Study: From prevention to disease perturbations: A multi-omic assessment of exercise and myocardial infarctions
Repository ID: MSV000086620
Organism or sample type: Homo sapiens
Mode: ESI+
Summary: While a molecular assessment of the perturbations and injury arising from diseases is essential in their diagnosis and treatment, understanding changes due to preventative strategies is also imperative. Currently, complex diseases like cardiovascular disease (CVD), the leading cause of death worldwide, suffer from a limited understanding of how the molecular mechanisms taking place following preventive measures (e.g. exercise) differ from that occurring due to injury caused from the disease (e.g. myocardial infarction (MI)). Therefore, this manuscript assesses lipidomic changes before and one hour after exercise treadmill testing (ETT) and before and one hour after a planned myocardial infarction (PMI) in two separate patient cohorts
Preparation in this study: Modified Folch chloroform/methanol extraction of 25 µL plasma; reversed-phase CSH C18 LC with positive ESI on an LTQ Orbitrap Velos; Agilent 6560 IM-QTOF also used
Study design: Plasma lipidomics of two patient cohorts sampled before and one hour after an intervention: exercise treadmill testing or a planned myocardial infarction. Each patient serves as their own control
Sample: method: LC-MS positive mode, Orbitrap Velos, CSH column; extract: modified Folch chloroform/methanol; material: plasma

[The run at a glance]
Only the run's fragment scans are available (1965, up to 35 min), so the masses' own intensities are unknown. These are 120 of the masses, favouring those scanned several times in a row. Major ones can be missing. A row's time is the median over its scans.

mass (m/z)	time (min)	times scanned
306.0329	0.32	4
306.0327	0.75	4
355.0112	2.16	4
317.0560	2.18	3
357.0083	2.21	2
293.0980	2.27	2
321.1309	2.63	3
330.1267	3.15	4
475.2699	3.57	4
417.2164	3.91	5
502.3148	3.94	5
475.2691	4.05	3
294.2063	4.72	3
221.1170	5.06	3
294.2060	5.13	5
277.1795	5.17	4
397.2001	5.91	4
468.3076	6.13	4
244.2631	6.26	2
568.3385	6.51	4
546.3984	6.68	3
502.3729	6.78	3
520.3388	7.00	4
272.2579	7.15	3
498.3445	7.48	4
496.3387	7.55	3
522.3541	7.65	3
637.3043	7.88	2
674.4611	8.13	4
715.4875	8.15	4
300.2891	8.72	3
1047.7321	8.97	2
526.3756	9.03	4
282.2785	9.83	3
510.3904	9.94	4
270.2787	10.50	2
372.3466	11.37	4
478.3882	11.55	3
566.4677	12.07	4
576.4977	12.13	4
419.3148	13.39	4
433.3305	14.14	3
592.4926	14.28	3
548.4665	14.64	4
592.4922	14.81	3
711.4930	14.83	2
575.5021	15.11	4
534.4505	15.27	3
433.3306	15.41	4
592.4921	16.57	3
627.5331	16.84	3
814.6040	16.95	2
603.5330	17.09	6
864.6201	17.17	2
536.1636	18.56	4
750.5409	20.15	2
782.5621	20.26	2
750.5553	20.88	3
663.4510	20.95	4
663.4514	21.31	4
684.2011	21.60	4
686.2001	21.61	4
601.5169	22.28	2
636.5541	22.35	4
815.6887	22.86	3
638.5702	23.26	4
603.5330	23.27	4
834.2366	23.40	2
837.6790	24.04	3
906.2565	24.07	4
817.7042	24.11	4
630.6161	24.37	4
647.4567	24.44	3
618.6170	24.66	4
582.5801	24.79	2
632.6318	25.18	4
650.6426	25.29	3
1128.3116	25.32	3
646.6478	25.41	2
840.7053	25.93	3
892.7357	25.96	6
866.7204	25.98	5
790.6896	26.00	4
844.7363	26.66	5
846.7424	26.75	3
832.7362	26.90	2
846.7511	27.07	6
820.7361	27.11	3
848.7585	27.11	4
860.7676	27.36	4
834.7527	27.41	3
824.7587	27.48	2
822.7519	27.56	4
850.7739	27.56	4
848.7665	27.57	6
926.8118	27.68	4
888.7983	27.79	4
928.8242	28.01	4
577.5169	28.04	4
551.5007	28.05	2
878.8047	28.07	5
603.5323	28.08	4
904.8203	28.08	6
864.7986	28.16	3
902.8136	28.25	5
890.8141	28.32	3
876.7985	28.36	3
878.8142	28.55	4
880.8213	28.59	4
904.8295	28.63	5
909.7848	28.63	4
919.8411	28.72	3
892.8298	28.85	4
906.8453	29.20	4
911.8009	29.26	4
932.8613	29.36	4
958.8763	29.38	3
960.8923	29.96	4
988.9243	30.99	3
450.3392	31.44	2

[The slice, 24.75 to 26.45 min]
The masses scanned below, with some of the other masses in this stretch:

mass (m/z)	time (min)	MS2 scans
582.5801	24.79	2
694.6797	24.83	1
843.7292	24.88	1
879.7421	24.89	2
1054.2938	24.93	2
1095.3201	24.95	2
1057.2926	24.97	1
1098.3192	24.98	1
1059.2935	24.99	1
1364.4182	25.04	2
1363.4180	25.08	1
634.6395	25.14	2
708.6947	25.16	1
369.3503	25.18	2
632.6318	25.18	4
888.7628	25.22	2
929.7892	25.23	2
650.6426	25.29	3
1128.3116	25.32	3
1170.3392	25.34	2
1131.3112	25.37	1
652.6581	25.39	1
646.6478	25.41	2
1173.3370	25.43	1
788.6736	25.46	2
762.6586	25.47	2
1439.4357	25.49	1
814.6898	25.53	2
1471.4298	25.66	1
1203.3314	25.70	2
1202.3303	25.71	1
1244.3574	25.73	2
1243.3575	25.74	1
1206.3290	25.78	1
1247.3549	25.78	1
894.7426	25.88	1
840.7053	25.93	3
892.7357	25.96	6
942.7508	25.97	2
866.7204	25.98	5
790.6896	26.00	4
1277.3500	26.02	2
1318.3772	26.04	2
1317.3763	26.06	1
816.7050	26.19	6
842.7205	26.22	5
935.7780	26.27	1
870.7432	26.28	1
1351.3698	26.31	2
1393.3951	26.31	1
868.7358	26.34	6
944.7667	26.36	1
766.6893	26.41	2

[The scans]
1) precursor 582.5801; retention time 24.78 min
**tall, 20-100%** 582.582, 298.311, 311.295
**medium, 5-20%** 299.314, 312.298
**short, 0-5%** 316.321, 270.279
Composition C37H76NO3+; not identified further.
Peak formulas, by exact mass: 298.311 = C19H40NO+ | 311.295 = C20H39O2+ | 316.321 = C19H42NO2+ | 582.582 = C37H76NO3+ (precursor)

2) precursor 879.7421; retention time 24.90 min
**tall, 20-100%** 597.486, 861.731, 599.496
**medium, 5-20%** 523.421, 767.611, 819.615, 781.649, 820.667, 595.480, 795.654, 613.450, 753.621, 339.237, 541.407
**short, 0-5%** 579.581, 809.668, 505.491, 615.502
Tentative composition C57H99O6+.
Peak formulas, by exact mass: 597.486 = C39H65O4+ | 781.649 = C54H85O3+ | 809.668 = C52H89O6+ loss of C5H10 | 861.731 = C57H97O5+ loss of H2O

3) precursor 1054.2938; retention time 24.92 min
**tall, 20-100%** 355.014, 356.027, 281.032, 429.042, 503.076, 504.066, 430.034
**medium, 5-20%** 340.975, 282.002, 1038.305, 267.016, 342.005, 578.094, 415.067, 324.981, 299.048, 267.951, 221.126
Likely siloxane background ion. A better scan would help confirm this.

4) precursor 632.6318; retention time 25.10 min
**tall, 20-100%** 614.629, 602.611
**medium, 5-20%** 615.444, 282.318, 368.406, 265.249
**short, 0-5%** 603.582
Composition C42H82NO2+; not identified further. A better scan would help confirm this.

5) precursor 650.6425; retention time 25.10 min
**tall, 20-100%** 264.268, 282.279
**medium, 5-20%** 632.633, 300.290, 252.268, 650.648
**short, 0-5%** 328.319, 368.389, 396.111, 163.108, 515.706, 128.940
Fragments are those of a ceramide. Mass fits Cer 18:1;O2/24:0, C42H83NO3, as [M+H]+.
Peak formulas, by exact mass: 252.268 = C17H34N+ | 264.268 = C18H34N+ | 282.279 = C18H36NO+ | 300.290 = C18H38NO2+ | 632.633 = C42H82NO2+ loss of H2O | 650.648 = C42H84NO3+ (precursor)

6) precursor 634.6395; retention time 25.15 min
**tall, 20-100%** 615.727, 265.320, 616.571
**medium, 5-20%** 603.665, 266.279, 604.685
Tentative composition C42H82NO2+. What was isolated is the M+2 isotope of that ion.

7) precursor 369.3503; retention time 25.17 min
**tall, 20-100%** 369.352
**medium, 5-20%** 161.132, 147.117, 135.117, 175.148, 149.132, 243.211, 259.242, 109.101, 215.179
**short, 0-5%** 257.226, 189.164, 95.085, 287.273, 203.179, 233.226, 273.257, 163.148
Composition C27H45+; not identified further. Likely class: Steroids and steroid derivatives.
Peak formulas, by exact mass: 95.085 = C7H11+ | 109.101 = C8H13+ | 135.117 = C10H15+ | 147.117 = C11H15+ | 149.132 = C11H17+ | 161.132 = C12H17+ | 163.148 = C12H19+ | 175.148 = C13H19+ | 189.164 = C14H21+ | 203.179 = C15H23+ | 215.179 = C16H23+ | 233.226 = C17H29+ | 243.211 = C18H27+ | 257.226 = C19H29+ | 259.242 = C19H31+ | 273.257 = C20H33+ loss of C7H12 | 287.273 = C21H35+ loss of C6H10 | 369.352 = C27H45+ (precursor)

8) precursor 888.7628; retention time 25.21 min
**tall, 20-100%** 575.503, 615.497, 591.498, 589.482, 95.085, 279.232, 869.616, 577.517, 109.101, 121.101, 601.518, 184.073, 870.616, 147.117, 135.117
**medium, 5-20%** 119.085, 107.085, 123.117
Tentative composition C55H102NO7+.
Peak formulas, by exact mass: 95.085 = C7H11+ | 107.085 = C8H11+ | 109.101 = C8H13+ | 119.085 = C9H11+ | 121.101 = C9H13+ | 123.117 = C9H15+ | 135.117 = C10H15+ | 147.117 = C11H15+ | 279.232 = C18H31O2+ | 575.503 = C37H67O4+ | 577.517 = C37H69O4+ | 589.482 = C37H65O5+ | 591.498 = C37H67O5+ | 601.518 = C39H69O4+ | 615.497 = C39H67O5+

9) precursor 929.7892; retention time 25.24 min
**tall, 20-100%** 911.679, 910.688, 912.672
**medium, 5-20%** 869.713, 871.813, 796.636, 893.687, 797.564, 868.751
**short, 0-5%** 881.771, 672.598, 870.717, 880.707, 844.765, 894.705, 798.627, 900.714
Composition C57H105N2O7+; not identified further. Another ion of the same compound would help confirm this.

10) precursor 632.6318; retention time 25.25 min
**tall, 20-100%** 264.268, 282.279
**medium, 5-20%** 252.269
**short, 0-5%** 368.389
Cer 18:1;O2/24:0, C42H83NO3, [M+H-H2O]+; ceramide by its class-specific fragments.
Peak formulas, by exact mass: 252.269 = C17H34N+ | 264.268 = C18H34N+ | 282.279 = C18H36NO+

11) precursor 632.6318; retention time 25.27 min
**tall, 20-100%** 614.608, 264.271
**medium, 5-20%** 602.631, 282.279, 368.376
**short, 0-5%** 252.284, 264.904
Tentative composition C42H82NO2+. A better scan would help confirm this.

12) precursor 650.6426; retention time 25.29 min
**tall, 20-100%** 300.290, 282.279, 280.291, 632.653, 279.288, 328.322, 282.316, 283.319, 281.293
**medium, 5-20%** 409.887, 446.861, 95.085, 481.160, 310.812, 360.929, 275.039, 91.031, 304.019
Likely formula C42H83NO3 ([M+H]+, ion C42H84NO3+).

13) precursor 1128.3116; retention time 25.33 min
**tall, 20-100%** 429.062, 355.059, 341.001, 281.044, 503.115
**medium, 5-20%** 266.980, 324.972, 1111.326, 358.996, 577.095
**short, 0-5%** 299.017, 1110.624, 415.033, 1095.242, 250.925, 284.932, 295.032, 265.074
Likely siloxane background ion. A better scan would help confirm this.

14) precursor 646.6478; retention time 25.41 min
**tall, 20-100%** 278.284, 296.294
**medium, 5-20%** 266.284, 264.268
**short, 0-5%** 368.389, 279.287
Composition C43H84NO2+; not identified further. Likely class: Sphingolipids.
Peak formulas, by exact mass: 264.268 = C18H34N+ | 266.284 = C18H36N+ | 278.284 = C19H36N+ | 296.294 = C19H38NO+

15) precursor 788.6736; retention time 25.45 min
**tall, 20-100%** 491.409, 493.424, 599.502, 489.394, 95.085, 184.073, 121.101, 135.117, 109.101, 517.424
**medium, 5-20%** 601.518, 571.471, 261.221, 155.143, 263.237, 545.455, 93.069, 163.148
Lipid: TG 46:4 (C49H86O6, [M+NH4]+).
Peak formulas, by exact mass: 93.069 = C7H9+ | 95.085 = C7H11+ | 109.101 = C8H13+ | 121.101 = C9H13+ | 135.117 = C10H15+ | 155.143 = C10H19O+ | 163.148 = C12H19+ | 261.221 = C18H29O+ | 263.237 = C18H31O+ | 489.394 = C31H53O4+ | 491.409 = C31H55O4+ | 493.424 = C31H57O4+ | 517.424 = C33H57O4+ | 545.455 = C35H61O4+ | 571.471 = C37H63O4+ | 599.502 = C39H67O4+ | 601.518 = C39H69O4+

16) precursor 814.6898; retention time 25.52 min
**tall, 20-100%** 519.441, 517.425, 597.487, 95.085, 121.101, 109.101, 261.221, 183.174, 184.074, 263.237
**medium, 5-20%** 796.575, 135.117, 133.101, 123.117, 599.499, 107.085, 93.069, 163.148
[M+NH4]+ of TG 48:5, C51H88O6 (rule-based lipid annotation).
Peak formulas, by exact mass: 93.069 = C7H9+ | 95.085 = C7H11+ | 107.085 = C8H11+ | 109.101 = C8H13+ | 121.101 = C9H13+ | 123.117 = C9H15+ | 133.101 = C10H13+ | 135.117 = C10H15+ | 163.148 = C12H19+ | 183.174 = C12H23O+ | 261.221 = C18H29O+ | 263.237 = C18H31O+ | 517.425 = C33H57O4+ | 519.441 = C33H59O4+ | 597.487 = C39H65O4+

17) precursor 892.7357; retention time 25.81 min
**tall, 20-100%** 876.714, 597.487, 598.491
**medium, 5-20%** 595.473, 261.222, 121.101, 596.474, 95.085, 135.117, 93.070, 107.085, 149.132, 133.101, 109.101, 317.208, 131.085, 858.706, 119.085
triacylglycerol; TG 54:8; C57H94O6; [M+NH4]+.
Peak formulas, by exact mass: 93.070 = C7H9+ | 95.085 = C7H11+ | 107.085 = C8H11+ | 109.101 = C8H13+ | 119.085 = C9H11+ | 121.101 = C9H13+ | 131.085 = C10H11+ | 133.101 = C10H13+ | 135.117 = C10H15+ | 149.132 = C11H17+ | 261.222 = C18H29O+ | 595.473 = C39H63O4+ | 597.487 = C39H65O4+

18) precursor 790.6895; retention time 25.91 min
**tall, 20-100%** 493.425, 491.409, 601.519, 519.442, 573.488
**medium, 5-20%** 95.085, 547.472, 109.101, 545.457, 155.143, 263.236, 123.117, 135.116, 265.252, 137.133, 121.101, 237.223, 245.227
Level 3: TG 46:3 | C49H88O6 | [M+NH4]+.
Peak formulas, by exact mass: 95.085 = C7H11+ | 109.101 = C8H13+ | 121.101 = C9H13+ | 123.117 = C9H15+ | 135.116 = C10H15+ | 137.133 = C10H17+ | 155.143 = C10H19O+ | 245.227 = C18H29+ | 263.236 = C18H31O+ | 265.252 = C18H33O+ | 491.409 = C31H55O4+ | 493.425 = C31H57O4+ | 519.442 = C33H59O4+ | 545.457 = C35H61O4+ | 547.472 = C35H63O4+ | 573.488 = C37H65O4+ | 601.519 = C39H69O4+

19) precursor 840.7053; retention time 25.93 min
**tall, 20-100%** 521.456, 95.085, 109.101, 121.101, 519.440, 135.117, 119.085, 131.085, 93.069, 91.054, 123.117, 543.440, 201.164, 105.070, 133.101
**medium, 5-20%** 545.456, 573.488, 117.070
[M+NH4]+ of TG 50:6, C53H90O6 (rule-based lipid annotation).
Peak formulas, by exact mass: 91.054 = C7H7+ | 93.069 = C7H9+ | 95.085 = C7H11+ | 105.070 = C8H9+ | 109.101 = C8H13+ | 117.070 = C9H9+ | 119.085 = C9H11+ | 121.101 = C9H13+ | 123.117 = C9H15+ | 131.085 = C10H11+ | 133.101 = C10H13+ | 135.117 = C10H15+ | 201.164 = C15H21+ | 519.440 = C33H59O4+ | 521.456 = C33H61O4+ | 543.440 = C35H59O4+ | 545.456 = C35H61O4+ | 573.488 = C37H65O4+

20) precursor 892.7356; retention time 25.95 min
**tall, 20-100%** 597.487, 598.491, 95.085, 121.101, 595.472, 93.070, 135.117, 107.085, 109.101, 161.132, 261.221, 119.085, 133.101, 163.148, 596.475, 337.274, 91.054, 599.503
[M+NH4]+ of TG 54:8, C57H94O6 (rule-based lipid annotation). Only the total of carbons and double bonds is known.
Peak formulas, by exact mass: 91.054 = C7H7+ | 93.070 = C7H9+ | 95.085 = C7H11+ | 107.085 = C8H11+ | 109.101 = C8H13+ | 119.085 = C9H11+ | 121.101 = C9H13+ | 133.101 = C10H13+ | 135.117 = C10H15+ | 161.132 = C12H17+ | 163.148 = C12H19+ | 261.221 = C18H29O+ | 337.274 = C21H37O3+ | 595.472 = C39H63O4+ | 597.487 = C39H65O4+ | 599.503 = C39H67O4+

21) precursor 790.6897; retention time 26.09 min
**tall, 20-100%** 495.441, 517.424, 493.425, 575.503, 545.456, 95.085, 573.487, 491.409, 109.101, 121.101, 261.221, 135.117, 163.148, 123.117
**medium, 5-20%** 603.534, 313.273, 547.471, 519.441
Lipid: TG 46:3 (C49H88O6, [M+NH4]+).
Peak formulas, by exact mass: 95.085 = C7H11+ | 109.101 = C8H13+ | 121.101 = C9H13+ | 123.117 = C9H15+ | 135.117 = C10H15+ | 163.148 = C12H19+ | 261.221 = C18H29O+ | 313.273 = C19H37O3+ | 491.409 = C31H55O4+ | 493.425 = C31H57O4+ | 495.441 = C31H59O4+ | 517.424 = C33H57O4+ | 519.441 = C33H59O4+ | 545.456 = C35H61O4+ | 547.471 = C35H63O4+ | 573.487 = C37H65O4+ | 575.503 = C37H67O4+ | 603.534 = C39H71O4+

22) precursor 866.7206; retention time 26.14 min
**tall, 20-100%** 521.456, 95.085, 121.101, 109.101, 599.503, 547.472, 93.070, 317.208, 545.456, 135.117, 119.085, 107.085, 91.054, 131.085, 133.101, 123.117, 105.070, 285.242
Lipid: TG 52:7 (C55H92O6, [M+NH4]+).
Peak formulas, by exact mass: 91.054 = C7H7+ | 93.070 = C7H9+ | 95.085 = C7H11+ | 105.070 = C8H9+ | 107.085 = C8H11+ | 109.101 = C8H13+ | 119.085 = C9H11+ | 121.101 = C9H13+ | 123.117 = C9H15+ | 131.085 = C10H11+ | 133.101 = C10H13+ | 135.117 = C10H15+ | 285.242 = C17H33O3+ | 521.456 = C33H61O4+ | 545.456 = C35H61O4+ | 547.472 = C35H63O4+ | 599.503 = C39H67O4+

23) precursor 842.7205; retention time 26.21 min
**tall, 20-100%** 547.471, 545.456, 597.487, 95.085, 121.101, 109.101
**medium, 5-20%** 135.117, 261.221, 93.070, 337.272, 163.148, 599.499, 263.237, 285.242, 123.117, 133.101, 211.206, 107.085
triacylglycerol; TG 50:5; C53H92O6; [M+NH4]+.
Peak formulas, by exact mass: 93.070 = C7H9+ | 95.085 = C7H11+ | 107.085 = C8H11+ | 109.101 = C8H13+ | 121.101 = C9H13+ | 123.117 = C9H15+ | 133.101 = C10H13+ | 135.117 = C10H15+ | 163.148 = C12H19+ | 211.206 = C14H27O+ | 261.221 = C18H29O+ | 263.237 = C18H31O+ | 285.242 = C17H33O3+ | 337.272 = C21H37O3+ | 545.456 = C35H61O4+ | 547.471 = C35H63O4+ | 597.487 = C39H65O4+

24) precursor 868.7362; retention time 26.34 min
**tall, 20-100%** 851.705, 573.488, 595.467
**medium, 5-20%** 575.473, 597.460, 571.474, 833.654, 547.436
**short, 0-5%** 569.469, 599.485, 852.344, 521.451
Level 3: TG 52:6 | C55H94O6 | [M+NH4]+.
Peak formulas, by exact mass: 547.436 = C34H59O5+ | 571.474 = C37H63O4+ | 573.488 = C37H65O4+

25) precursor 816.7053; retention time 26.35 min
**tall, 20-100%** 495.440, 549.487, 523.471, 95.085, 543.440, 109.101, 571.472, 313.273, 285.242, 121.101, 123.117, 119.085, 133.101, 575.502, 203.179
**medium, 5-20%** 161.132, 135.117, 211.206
Lipid: TG 48:4 (C51H90O6, [M+NH4]+).
Peak formulas, by exact mass: 95.085 = C7H11+ | 109.101 = C8H13+ | 119.085 = C9H11+ | 121.101 = C9H13+ | 123.117 = C9H15+ | 133.101 = C10H13+ | 135.117 = C10H15+ | 161.132 = C12H17+ | 203.179 = C15H23+ | 211.206 = C14H27O+ | 285.242 = C17H33O3+ | 313.273 = C19H37O3+ | 495.440 = C31H59O4+ | 523.471 = C33H63O4+ | 543.440 = C35H59O4+ | 549.487 = C35H65O4+ | 571.472 = C37H63O4+ | 575.502 = C37H67O4+

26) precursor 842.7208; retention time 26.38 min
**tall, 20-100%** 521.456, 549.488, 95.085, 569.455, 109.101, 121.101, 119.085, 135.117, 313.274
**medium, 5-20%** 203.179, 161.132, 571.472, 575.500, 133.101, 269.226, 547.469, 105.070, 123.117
[M+NH4]+ of TG 50:5, C53H92O6 (rule-based lipid annotation).
Peak formulas, by exact mass: 95.085 = C7H11+ | 105.070 = C8H9+ | 109.101 = C8H13+ | 119.085 = C9H11+ | 121.101 = C9H13+ | 123.117 = C9H15+ | 133.101 = C10H13+ | 135.117 = C10H15+ | 161.132 = C12H17+ | 203.179 = C15H23+ | 269.226 = C20H29+ | 313.274 = C19H37O3+ | 521.456 = C33H61O4+ | 549.488 = C35H65O4+ | 569.455 = C37H61O4+ | 571.472 = C37H63O4+ | 575.500 = C37H67O4+

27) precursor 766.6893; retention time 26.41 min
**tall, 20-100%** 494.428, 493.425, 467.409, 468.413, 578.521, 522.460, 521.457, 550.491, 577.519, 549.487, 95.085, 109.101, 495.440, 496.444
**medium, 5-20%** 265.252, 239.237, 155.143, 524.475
triacylglycerol; TG 44:1; C47H88O6; [M+NH4]+.
Peak formulas, by exact mass: 95.085 = C7H11+ | 109.101 = C8H13+ | 155.143 = C10H19O+ | 239.237 = C16H31O+ | 265.252 = C18H33O+ | 467.409 = C29H55O4+ | 493.425 = C31H57O4+ | 495.440 = C31H59O4+ | 521.457 = C33H61O4+ | 549.487 = C35H65O4+ | 577.519 = C37H69O4+

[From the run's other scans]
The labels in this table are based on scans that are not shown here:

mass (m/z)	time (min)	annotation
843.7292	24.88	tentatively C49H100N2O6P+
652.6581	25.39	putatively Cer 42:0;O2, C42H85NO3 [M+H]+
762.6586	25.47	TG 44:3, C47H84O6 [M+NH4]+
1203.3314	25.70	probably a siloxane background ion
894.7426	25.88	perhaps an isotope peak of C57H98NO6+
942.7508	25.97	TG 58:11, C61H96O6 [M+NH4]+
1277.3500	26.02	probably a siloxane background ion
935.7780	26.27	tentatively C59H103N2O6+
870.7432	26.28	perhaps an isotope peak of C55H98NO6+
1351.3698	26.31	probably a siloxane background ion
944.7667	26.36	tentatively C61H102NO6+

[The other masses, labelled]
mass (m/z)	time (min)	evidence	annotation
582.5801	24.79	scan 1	C37H76NO3+
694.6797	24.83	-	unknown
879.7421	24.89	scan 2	tentatively C57H99O6+
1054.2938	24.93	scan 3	probably a siloxane background ion
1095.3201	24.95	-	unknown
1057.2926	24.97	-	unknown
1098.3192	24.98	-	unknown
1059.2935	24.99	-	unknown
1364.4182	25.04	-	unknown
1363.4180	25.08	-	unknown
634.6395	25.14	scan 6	perhaps an isotope peak of C42H82NO2+
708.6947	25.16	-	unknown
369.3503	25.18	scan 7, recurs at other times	C27H45+ (perhaps background, or a peak's tail)
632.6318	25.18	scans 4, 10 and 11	Cer 18:1;O2/24:0, C42H83NO3 [M+H-H2O]+
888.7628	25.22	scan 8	tentatively C55H102NO7+
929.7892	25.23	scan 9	probably C57H105N2O7+
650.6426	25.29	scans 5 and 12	Cer 18:1;O2/24:0, C42H83NO3 [M+H]+
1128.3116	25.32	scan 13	probably a siloxane background ion
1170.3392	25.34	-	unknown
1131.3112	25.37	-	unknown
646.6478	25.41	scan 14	C43H84NO2+
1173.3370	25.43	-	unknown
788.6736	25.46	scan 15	TG 46:4, C49H86O6 [M+NH4]+
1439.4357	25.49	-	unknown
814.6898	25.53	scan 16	TG 48:5, C51H88O6 [M+NH4]+
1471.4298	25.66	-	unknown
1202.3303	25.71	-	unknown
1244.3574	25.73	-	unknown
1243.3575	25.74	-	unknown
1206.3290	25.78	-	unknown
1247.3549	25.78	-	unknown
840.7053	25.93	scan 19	TG 50:6, C53H90O6 [M+NH4]+
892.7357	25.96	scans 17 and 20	TG 54:8, C57H94O6 [M+NH4]+
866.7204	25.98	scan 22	TG 52:7, C55H92O6 [M+NH4]+
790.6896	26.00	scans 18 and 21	TG 46:3, C49H88O6 [M+NH4]+
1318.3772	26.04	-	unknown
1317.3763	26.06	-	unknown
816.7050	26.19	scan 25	TG 48:4, C51H90O6 [M+NH4]+
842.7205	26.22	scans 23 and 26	TG 50:5, C53H92O6 [M+NH4]+
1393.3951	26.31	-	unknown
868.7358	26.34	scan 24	TG 52:6, C55H94O6 [M+NH4]+
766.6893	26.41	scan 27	TG 44:1, C47H88O6 [M+NH4]+